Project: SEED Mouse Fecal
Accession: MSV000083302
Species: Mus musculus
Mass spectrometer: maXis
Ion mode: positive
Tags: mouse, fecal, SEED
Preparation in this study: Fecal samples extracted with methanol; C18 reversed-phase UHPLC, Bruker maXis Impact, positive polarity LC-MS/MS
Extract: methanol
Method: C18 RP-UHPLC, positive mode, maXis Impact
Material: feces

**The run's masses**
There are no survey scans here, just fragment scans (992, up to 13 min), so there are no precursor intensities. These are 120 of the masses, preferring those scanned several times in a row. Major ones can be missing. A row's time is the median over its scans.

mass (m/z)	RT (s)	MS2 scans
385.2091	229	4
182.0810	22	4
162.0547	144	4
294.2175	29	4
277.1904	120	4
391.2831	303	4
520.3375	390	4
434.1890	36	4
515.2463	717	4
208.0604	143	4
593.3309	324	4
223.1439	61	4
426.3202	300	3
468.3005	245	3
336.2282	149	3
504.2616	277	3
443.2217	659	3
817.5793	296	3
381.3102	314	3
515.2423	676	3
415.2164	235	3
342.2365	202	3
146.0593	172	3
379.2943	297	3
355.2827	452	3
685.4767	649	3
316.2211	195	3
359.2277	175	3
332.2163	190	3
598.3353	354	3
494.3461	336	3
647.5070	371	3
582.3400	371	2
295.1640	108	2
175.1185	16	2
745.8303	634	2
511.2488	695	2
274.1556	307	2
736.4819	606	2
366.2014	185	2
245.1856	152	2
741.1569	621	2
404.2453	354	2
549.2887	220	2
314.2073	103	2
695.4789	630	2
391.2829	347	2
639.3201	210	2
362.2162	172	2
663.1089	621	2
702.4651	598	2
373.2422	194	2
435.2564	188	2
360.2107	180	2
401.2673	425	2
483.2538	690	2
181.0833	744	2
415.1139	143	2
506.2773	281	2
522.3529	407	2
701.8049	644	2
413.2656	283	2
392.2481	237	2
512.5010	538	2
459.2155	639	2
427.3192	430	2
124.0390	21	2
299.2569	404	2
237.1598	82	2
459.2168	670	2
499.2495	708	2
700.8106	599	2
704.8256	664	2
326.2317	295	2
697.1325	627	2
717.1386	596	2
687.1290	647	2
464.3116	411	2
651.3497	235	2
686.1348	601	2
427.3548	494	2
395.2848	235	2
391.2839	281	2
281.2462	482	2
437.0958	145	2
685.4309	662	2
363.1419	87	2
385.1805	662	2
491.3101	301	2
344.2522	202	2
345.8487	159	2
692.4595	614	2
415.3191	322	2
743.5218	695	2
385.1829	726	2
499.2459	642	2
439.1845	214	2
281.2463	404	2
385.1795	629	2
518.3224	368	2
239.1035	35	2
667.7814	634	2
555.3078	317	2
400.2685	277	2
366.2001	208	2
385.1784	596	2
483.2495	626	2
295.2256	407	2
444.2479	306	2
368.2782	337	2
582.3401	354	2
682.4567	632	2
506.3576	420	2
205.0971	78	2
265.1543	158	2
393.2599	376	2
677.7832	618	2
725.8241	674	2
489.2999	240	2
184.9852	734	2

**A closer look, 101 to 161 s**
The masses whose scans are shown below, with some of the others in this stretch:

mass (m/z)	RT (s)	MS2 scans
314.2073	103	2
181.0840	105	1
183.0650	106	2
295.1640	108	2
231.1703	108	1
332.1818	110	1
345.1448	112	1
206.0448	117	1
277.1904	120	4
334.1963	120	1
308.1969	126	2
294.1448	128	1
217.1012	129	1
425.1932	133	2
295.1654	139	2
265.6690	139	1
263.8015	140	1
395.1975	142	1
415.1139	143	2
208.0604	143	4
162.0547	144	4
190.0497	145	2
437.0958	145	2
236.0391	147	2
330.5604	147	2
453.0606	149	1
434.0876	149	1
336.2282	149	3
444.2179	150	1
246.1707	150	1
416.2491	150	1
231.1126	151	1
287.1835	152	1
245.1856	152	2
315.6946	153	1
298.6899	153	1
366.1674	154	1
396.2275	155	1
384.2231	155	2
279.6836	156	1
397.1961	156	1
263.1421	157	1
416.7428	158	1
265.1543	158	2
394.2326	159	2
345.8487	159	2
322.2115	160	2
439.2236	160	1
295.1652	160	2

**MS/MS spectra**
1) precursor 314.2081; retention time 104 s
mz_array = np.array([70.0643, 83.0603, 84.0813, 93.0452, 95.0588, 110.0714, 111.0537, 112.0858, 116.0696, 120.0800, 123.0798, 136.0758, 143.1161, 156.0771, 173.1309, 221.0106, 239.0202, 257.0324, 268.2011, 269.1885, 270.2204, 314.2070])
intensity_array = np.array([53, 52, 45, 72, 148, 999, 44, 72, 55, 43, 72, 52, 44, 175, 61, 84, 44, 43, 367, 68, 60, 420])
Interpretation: Best ion formula, uncertain: C15H28N3O4+.
Peaks:
  70.0643 = C4H8N+
  83.0603 = C4H7N2+
  84.0813 = C5H10N+
  93.0452 = C5H5N2+
  110.0714 = C5H8N3+
  111.0537 = C5H7N2O+
  112.0858 = C5H10N3+
  116.0696 = C5H10NO2+
  120.0800 = C8H10N+
  123.0798 = C8H11O+
  136.0758 = C8H10NO+
  173.1309 = C13H17+
  268.2011 = C14H26N3O2+ loss of CH2O2
  314.2070 = C15H28N3O4+ precursor

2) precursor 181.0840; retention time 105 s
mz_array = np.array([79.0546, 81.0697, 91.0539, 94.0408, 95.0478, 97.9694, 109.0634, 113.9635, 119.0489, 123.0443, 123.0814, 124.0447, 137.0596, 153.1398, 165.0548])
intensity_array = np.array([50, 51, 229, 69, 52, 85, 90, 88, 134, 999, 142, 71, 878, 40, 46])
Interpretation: By mass alone: 137.0596 C8H9O2+, 91.0539 C7H7+, 81.0697 C6H9+.

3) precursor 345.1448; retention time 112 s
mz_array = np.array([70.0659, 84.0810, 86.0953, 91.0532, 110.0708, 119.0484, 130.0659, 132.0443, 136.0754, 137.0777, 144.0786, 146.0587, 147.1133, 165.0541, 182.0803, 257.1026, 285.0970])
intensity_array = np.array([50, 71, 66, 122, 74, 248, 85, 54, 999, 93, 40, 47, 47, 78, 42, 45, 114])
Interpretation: [M+H]+ of C18H20N2O5; a weak lead is Tyr-Tyr, NC(Cc1ccc(O)cc1)C(=O)NC(Cc1ccc(O)cc1)C(=O)O or something close to it.
Peaks:
  84.0810 = C5H10N+
  86.0953 = C5H12N+
  91.0532 = C7H7+
  119.0484 = C8H7O+
  132.0443 = C8H6NO+
  136.0754 = C8H10NO+
  146.0587 = C9H8NO+
  165.0541 = C9H9O3+
  182.0803 = C9H12NO3+
  285.0970 = C16H15NO4+•

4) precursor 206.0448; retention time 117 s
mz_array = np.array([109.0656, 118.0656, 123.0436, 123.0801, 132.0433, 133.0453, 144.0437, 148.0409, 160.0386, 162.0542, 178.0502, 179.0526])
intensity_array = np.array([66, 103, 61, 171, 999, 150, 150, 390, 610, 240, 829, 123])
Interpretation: Likely formula C10H7NO4 ([M+H]+, ion C10H8NO4+). A better scan would help confirm this.
Candidates for C10H7NO4 [M+H]+, with the chance of each:
  xanthurenic acid, O=C(O)c1cc(O)c2cccc(O)c2n1 (0.42)
  6-hydroxykynurenic acid, O=C(O)c1cc(=O)c2cc(O)ccc2[nH]1 (0.03)
  none of these (0.55)
Peaks:
  123.0436 = C7H7O2+ loss of C3HNO2
  132.0433 = C8H6NO+ loss of C2H2O3
  144.0437 = C9H6NO+ loss of CH2O3
  160.0386 = C9H6NO2+ loss of CH2O2
  162.0542 = C9H8NO2+ loss of CO2

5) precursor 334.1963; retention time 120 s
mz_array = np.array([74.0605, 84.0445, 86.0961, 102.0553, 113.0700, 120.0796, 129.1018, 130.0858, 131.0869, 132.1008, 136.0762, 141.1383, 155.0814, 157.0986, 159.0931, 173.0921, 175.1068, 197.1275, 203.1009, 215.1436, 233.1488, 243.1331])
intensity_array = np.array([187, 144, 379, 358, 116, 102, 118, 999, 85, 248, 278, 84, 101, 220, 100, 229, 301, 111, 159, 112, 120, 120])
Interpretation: Mass differences fit C3H9NO2 to 243.1331. By mass alone: 141.1383 C8H17N2+, 130.0858 C6H12NO2+, 129.1018 C6H13N2O+, 120.0796 C8H10N+, 113.0700 C5H9N2O+, 86.0961 C5H12N+, 84.0445 C4H6NO+.

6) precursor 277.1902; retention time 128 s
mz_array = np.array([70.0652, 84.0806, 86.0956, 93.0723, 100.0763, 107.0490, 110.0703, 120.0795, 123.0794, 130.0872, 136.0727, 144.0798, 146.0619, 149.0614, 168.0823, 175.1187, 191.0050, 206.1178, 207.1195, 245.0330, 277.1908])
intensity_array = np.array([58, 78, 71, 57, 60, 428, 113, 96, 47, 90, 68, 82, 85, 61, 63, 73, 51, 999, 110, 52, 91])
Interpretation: By mass alone: 144.0798 C10H10N+, 120.0795 C8H10N+, 107.0490 C7H7O+, 86.0956 C5H12N+, 84.0806 C5H10N+, 70.0652 C4H8N+.

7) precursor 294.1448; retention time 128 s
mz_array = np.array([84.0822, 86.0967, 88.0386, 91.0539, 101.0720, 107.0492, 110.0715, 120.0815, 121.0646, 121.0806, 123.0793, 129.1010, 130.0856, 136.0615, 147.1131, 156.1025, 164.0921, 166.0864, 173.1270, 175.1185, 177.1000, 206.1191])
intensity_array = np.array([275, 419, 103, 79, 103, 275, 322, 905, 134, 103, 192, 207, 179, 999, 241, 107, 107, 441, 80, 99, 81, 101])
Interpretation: By mass alone: 130.0856 C6H12NO2+, 121.0646 C8H9O+, 107.0492 C7H7O+, 91.0539 C7H7+, 88.0386 C3H6NO2+, 86.0967 C5H12N+.

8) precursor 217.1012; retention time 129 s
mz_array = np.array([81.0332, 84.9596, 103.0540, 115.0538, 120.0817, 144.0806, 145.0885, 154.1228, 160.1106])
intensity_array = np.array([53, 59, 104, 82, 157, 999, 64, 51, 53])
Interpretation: By mass alone: 81.0332 C5H5O+.

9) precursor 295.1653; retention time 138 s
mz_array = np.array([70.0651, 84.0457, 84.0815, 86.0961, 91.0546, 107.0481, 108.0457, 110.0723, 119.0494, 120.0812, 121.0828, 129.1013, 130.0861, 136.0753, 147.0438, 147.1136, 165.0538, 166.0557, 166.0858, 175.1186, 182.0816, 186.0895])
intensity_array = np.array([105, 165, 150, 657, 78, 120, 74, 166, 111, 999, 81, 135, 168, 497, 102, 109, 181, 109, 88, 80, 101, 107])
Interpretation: Likely formula C15H22N2O4 ([M+H]+, ion C15H23N2O4+). A better scan would help confirm this.
Candidates for C15H22N2O4 [M+H]+, with the chance of each:
  H-Leu-Tyr-OH, CC(C)CC(N)C(=O)NC(Cc1ccc(O)cc1)C(=O)O (0.15)
  Ile-Tyr, CCC(C)C(N)C(=O)NC(Cc1ccc(O)cc1)C(=O)O (0.03)
  none of these (0.82)
Peaks:
  70.0651 = C4H8N+
  86.0961 = C5H12N+
  91.0546 = C7H7+
  107.0481 = C7H7O+
  119.0494 = C8H7O+
  129.1013 = C6H13N2O+
  130.0861 = C6H12NO2+
  136.0753 = C8H10NO+
  147.0438 = C9H7O2+
  165.0538 = C9H9O3+
  166.0858 = C9H12NO2+
  186.0895 = C12H12NO+

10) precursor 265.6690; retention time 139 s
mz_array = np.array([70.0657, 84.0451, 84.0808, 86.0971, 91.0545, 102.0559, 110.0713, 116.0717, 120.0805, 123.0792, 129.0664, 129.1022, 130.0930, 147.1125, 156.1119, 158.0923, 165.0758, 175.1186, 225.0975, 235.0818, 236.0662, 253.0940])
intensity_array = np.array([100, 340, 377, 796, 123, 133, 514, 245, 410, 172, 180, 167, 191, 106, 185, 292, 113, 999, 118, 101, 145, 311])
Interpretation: Not annotated.

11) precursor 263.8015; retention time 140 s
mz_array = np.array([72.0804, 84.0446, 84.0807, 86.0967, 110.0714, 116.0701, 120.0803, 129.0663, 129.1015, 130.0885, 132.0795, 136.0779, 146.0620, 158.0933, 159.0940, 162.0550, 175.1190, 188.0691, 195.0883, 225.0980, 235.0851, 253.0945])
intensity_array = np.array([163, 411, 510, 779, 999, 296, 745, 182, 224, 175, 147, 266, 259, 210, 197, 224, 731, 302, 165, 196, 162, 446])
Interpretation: Unassigned.

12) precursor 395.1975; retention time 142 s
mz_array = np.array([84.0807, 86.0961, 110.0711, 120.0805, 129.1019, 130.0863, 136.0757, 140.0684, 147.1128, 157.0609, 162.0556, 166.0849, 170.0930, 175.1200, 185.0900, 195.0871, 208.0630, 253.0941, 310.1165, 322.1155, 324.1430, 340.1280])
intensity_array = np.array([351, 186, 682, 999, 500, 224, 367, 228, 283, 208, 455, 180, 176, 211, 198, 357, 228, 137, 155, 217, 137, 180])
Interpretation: By mass alone: 136.0757 C8H10NO+, 130.0863 C6H12NO2+, 129.1019 C6H13N2O+, 120.0805 C8H10N+, 86.0961 C5H12N+, 84.0807 C5H10N+.

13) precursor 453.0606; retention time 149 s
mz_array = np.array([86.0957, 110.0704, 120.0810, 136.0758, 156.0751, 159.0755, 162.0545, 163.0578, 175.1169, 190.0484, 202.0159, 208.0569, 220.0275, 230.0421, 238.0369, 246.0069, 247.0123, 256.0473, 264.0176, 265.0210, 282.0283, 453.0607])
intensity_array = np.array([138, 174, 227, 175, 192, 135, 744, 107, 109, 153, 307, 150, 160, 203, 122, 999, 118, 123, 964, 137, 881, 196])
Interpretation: By mass alone: 159.0755 C6H11N2O3+, 156.0751 C6H10N3O2+, 110.0704 C5H8N3+, 86.0957 C5H12N+.

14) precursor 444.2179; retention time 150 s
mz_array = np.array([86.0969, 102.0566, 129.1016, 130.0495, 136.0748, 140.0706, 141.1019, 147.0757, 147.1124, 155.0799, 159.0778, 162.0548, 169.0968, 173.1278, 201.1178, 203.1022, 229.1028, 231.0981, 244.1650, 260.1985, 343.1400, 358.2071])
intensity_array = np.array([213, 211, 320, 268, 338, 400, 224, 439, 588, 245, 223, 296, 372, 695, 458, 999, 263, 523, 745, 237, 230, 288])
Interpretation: By mass alone: 173.1278 C8H17N2O2+, 147.1124 C6H15N2O2+, 147.0757 C5H11N2O3+, 141.1019 C7H13N2O+, 140.0706 C7H10NO2+, 130.0495 C5H8NO3+, 129.1016 C6H13N2O+.

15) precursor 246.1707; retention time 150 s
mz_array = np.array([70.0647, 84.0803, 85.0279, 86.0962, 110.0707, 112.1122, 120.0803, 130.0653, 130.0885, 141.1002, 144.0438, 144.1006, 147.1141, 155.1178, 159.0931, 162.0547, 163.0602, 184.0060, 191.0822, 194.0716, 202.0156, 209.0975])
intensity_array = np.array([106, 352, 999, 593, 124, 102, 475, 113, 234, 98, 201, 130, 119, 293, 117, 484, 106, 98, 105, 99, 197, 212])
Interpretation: By mass alone: 112.1122 C7H14N+, 110.0707 C5H8N3+, 86.0962 C5H12N+, 85.0279 C4H5O2+, 84.0803 C5H10N+, 70.0647 C4H8N+.

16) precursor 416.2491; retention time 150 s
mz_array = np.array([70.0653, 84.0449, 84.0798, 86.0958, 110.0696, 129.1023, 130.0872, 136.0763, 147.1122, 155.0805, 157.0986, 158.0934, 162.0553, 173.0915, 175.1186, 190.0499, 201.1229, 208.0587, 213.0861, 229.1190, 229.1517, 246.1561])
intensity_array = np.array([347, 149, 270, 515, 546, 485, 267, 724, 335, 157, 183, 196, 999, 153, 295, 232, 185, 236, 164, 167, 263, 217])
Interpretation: By mass alone: 147.1122 C6H15N2O2+, 129.1023 C6H13N2O+, 86.0958 C5H12N+, 84.0798 C5H10N+, 70.0653 C4H8N+.

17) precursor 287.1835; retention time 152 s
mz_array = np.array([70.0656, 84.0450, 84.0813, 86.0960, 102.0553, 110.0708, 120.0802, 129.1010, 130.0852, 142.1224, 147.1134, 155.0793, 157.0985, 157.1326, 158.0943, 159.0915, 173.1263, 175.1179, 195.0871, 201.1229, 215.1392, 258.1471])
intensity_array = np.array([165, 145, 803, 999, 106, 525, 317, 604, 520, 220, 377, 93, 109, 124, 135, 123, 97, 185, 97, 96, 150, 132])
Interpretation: By mass alone: 157.1326 C8H17N2O+, 142.1224 C8H16NO+, 120.0802 C8H10N+, 110.0708 C5H8N3+, 86.0960 C5H12N+.

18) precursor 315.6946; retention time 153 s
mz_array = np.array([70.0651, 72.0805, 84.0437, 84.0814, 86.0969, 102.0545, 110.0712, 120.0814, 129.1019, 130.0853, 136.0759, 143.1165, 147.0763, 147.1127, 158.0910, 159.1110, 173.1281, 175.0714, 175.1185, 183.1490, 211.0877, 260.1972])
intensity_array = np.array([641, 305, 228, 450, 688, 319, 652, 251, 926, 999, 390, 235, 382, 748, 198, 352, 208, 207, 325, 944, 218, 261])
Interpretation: By mass alone: 102.0545 C4H8NO2+, 84.0437 C4H6NO+, 72.0805 C4H10N+, 70.0651 C4H8N+.

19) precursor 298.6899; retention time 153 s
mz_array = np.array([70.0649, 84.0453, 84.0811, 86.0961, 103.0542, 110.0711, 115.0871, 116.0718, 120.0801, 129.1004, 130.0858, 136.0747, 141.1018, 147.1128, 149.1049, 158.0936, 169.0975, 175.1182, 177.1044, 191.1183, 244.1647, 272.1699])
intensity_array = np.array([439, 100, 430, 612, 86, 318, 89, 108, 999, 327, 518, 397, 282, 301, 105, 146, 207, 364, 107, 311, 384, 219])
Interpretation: By mass alone: 86.0961 C5H12N+, 70.0649 C4H8N+.

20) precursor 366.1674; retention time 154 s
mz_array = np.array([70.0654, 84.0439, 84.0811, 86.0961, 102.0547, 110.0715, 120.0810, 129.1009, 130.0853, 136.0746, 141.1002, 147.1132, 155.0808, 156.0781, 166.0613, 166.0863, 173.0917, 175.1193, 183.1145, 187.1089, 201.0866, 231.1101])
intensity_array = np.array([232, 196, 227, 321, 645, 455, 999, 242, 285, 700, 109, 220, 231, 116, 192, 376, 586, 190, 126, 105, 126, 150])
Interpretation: By mass alone: 155.0808 C7H11N2O2+, 102.0547 C4H8NO2+, 86.0961 C5H12N+, 84.0811 C5H10N+, 84.0439 C4H6NO+, 70.0654 C4H8N+.

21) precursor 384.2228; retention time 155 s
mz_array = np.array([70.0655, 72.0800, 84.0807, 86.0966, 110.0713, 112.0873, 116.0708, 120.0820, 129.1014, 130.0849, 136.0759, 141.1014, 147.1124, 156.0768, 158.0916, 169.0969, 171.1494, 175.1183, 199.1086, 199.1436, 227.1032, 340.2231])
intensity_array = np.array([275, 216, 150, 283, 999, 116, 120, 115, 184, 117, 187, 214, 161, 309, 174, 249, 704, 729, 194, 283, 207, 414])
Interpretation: By mass alone: 158.0916 C6H12N3O2+, 147.1124 C6H15N2O2+, 141.1014 C7H13N2O+, 86.0966 C5H12N+, 84.0807 C5H10N+, 72.0800 C4H10N+, 70.0655 C4H8N+.

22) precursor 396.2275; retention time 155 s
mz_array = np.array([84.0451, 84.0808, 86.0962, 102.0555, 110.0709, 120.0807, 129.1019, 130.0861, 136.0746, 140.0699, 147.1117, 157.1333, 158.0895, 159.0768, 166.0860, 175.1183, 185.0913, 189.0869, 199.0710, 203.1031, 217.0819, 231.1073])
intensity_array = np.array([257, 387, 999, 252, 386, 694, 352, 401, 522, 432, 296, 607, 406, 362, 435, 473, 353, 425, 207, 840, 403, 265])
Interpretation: By mass alone: 166.0860 C9H12NO2+, 157.1333 C8H17N2O+, 147.1117 C6H15N2O2+, 140.0699 C7H10NO2+, 130.0861 C6H12NO2+, 129.1019 C6H13N2O+, 120.0807 C8H10N+, 86.0962 C5H12N+, 84.0808 C5H10N+.

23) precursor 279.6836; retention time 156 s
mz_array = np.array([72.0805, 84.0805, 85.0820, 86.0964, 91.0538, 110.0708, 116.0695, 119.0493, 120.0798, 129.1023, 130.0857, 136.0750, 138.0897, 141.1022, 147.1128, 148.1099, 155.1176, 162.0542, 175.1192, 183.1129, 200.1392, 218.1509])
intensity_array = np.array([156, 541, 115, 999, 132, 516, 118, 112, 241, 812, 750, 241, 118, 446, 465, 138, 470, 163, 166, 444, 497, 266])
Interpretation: By mass alone: 72.0805 C4H10N+.

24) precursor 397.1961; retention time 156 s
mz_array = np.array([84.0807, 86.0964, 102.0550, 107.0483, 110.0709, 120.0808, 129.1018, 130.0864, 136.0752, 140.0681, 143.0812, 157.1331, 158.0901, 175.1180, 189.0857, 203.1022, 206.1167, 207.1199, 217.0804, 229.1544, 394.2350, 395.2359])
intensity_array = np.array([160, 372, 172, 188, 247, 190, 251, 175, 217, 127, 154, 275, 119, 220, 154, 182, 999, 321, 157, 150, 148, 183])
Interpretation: By mass alone: 157.1331 C8H17N2O+, 136.0752 C8H10NO+, 129.1018 C6H13N2O+, 120.0808 C8H10N+, 102.0550 C4H8NO2+, 86.0964 C5H12N+, 84.0807 C5H10N+.

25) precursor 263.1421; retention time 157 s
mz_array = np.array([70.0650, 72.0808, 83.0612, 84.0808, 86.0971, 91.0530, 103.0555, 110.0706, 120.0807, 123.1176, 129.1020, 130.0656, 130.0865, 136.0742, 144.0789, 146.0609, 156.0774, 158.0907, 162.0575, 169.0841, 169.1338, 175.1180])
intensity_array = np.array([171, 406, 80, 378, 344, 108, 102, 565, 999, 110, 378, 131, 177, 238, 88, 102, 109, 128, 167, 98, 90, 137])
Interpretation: Likely formula C11H22N2O3S ([M+H]+, ion C11H23N2O3S+). A better scan would help confirm this.
Candidates for C11H22N2O3S [M+H]+, with the chance of each:
  methionylisoleucine, CCC(C)C(NC(=O)C(N)CCSC)C(=O)O (0.25)
  CSCCC(N)C(=O)NC(C(=O)O)C(C)(C)C (0.03)
  none of these (0.72)
Peaks:
  70.0650 = C4H8N+
  72.0808 = C4H10N+
  84.0808 = C5H10N+
  91.0530 = C7H7+
  120.0807 = C8H10N+
  129.1020 = C6H13N2O+
  130.0865 = C6H12NO2+
  136.0742 = C8H10NO+
  162.0575 = C6H12NO2S+
  169.0841 = C9H13O3+

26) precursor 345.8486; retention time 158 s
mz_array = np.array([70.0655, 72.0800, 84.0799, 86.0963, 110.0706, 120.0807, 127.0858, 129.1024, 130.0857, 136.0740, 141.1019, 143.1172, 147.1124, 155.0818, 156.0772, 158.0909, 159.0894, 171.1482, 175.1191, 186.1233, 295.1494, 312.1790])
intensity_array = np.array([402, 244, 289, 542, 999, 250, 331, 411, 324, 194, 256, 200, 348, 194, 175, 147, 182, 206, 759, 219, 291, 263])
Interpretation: By mass alone: 143.1172 C7H15N2O+, 141.1019 C7H13N2O+, 130.0857 C6H12NO2+, 120.0807 C8H10N+, 110.0706 C5H8N3+, 86.0963 C5H12N+, 84.0799 C5H10N+, 72.0800 C4H10N+, 70.0655 C4H8N+.

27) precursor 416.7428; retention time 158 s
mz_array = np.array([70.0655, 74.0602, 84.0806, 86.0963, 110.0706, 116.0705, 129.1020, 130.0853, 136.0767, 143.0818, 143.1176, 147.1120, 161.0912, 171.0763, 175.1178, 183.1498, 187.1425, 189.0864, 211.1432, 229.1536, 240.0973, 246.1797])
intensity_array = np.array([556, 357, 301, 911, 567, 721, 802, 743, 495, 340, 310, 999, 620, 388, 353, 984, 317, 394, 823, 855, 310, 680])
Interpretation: By mass alone: 161.0912 C6H13N2O3+, 147.1120 C6H15N2O2+, 143.1176 C7H15N2O+, 129.1020 C6H13N2O+, 116.0705 C5H10NO2+, 110.0706 C5H8N3+, 86.0963 C5H12N+, 84.0806 C5H10N+, 74.0602 C3H8NO+, 70.0655 C4H8N+.

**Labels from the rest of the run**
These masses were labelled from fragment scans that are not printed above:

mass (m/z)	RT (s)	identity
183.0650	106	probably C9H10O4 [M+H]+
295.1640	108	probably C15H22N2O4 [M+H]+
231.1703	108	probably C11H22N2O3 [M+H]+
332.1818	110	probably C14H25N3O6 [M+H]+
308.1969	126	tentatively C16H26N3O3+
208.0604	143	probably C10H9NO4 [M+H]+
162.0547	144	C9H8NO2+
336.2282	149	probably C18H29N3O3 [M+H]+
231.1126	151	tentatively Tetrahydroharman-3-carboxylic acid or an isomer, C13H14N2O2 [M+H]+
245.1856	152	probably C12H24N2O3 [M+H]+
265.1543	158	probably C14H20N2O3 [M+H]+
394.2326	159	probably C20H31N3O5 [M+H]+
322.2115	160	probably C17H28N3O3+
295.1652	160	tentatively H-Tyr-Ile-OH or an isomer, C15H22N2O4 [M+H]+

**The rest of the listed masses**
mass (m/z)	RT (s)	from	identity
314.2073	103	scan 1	tentatively C15H28N3O4+
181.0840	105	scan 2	not assigned
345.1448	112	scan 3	tentatively Tyr-Tyr or an isomer, C18H20N2O5 [M+H]+
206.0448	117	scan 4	probably C10H7NO4 [M+H]+
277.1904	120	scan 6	not assigned
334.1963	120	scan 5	not assigned
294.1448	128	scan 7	not assigned
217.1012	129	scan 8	not assigned
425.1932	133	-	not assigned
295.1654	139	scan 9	probably C15H22N2O4 [M+H]+
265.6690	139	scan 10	not assigned
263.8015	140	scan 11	not assigned
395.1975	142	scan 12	not assigned
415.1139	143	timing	probably [2M+H]+ of the molecule that gives 208.0604 (C10H9NO4)
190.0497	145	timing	probably [M+H-H2O]+ of the molecule that gives 208.0604 (C10H9NO4)
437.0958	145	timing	probably [2M+Na]+ of the molecule that gives 208.0604 (C10H9NO4)
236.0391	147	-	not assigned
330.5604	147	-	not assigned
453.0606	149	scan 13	not assigned
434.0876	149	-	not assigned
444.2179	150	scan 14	not assigned
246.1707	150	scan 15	not assigned
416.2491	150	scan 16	not assigned
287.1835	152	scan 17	not assigned
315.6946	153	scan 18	not assigned
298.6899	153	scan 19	not assigned
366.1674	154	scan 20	not assigned
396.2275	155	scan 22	not assigned
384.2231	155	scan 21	not assigned
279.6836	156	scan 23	not assigned
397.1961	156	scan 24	not assigned
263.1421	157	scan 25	probably C11H22N2O3S [M+H]+
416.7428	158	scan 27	not assigned
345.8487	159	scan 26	not assigned
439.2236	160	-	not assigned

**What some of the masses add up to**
- At 143 s, 4 masses probably come from one molecule, C10H9NO4: 208.0604 [M+H]+, 190.0497 [M+H-H2O]+, 415.1139 [2M+H]+ and 437.0958 [2M+Na]+.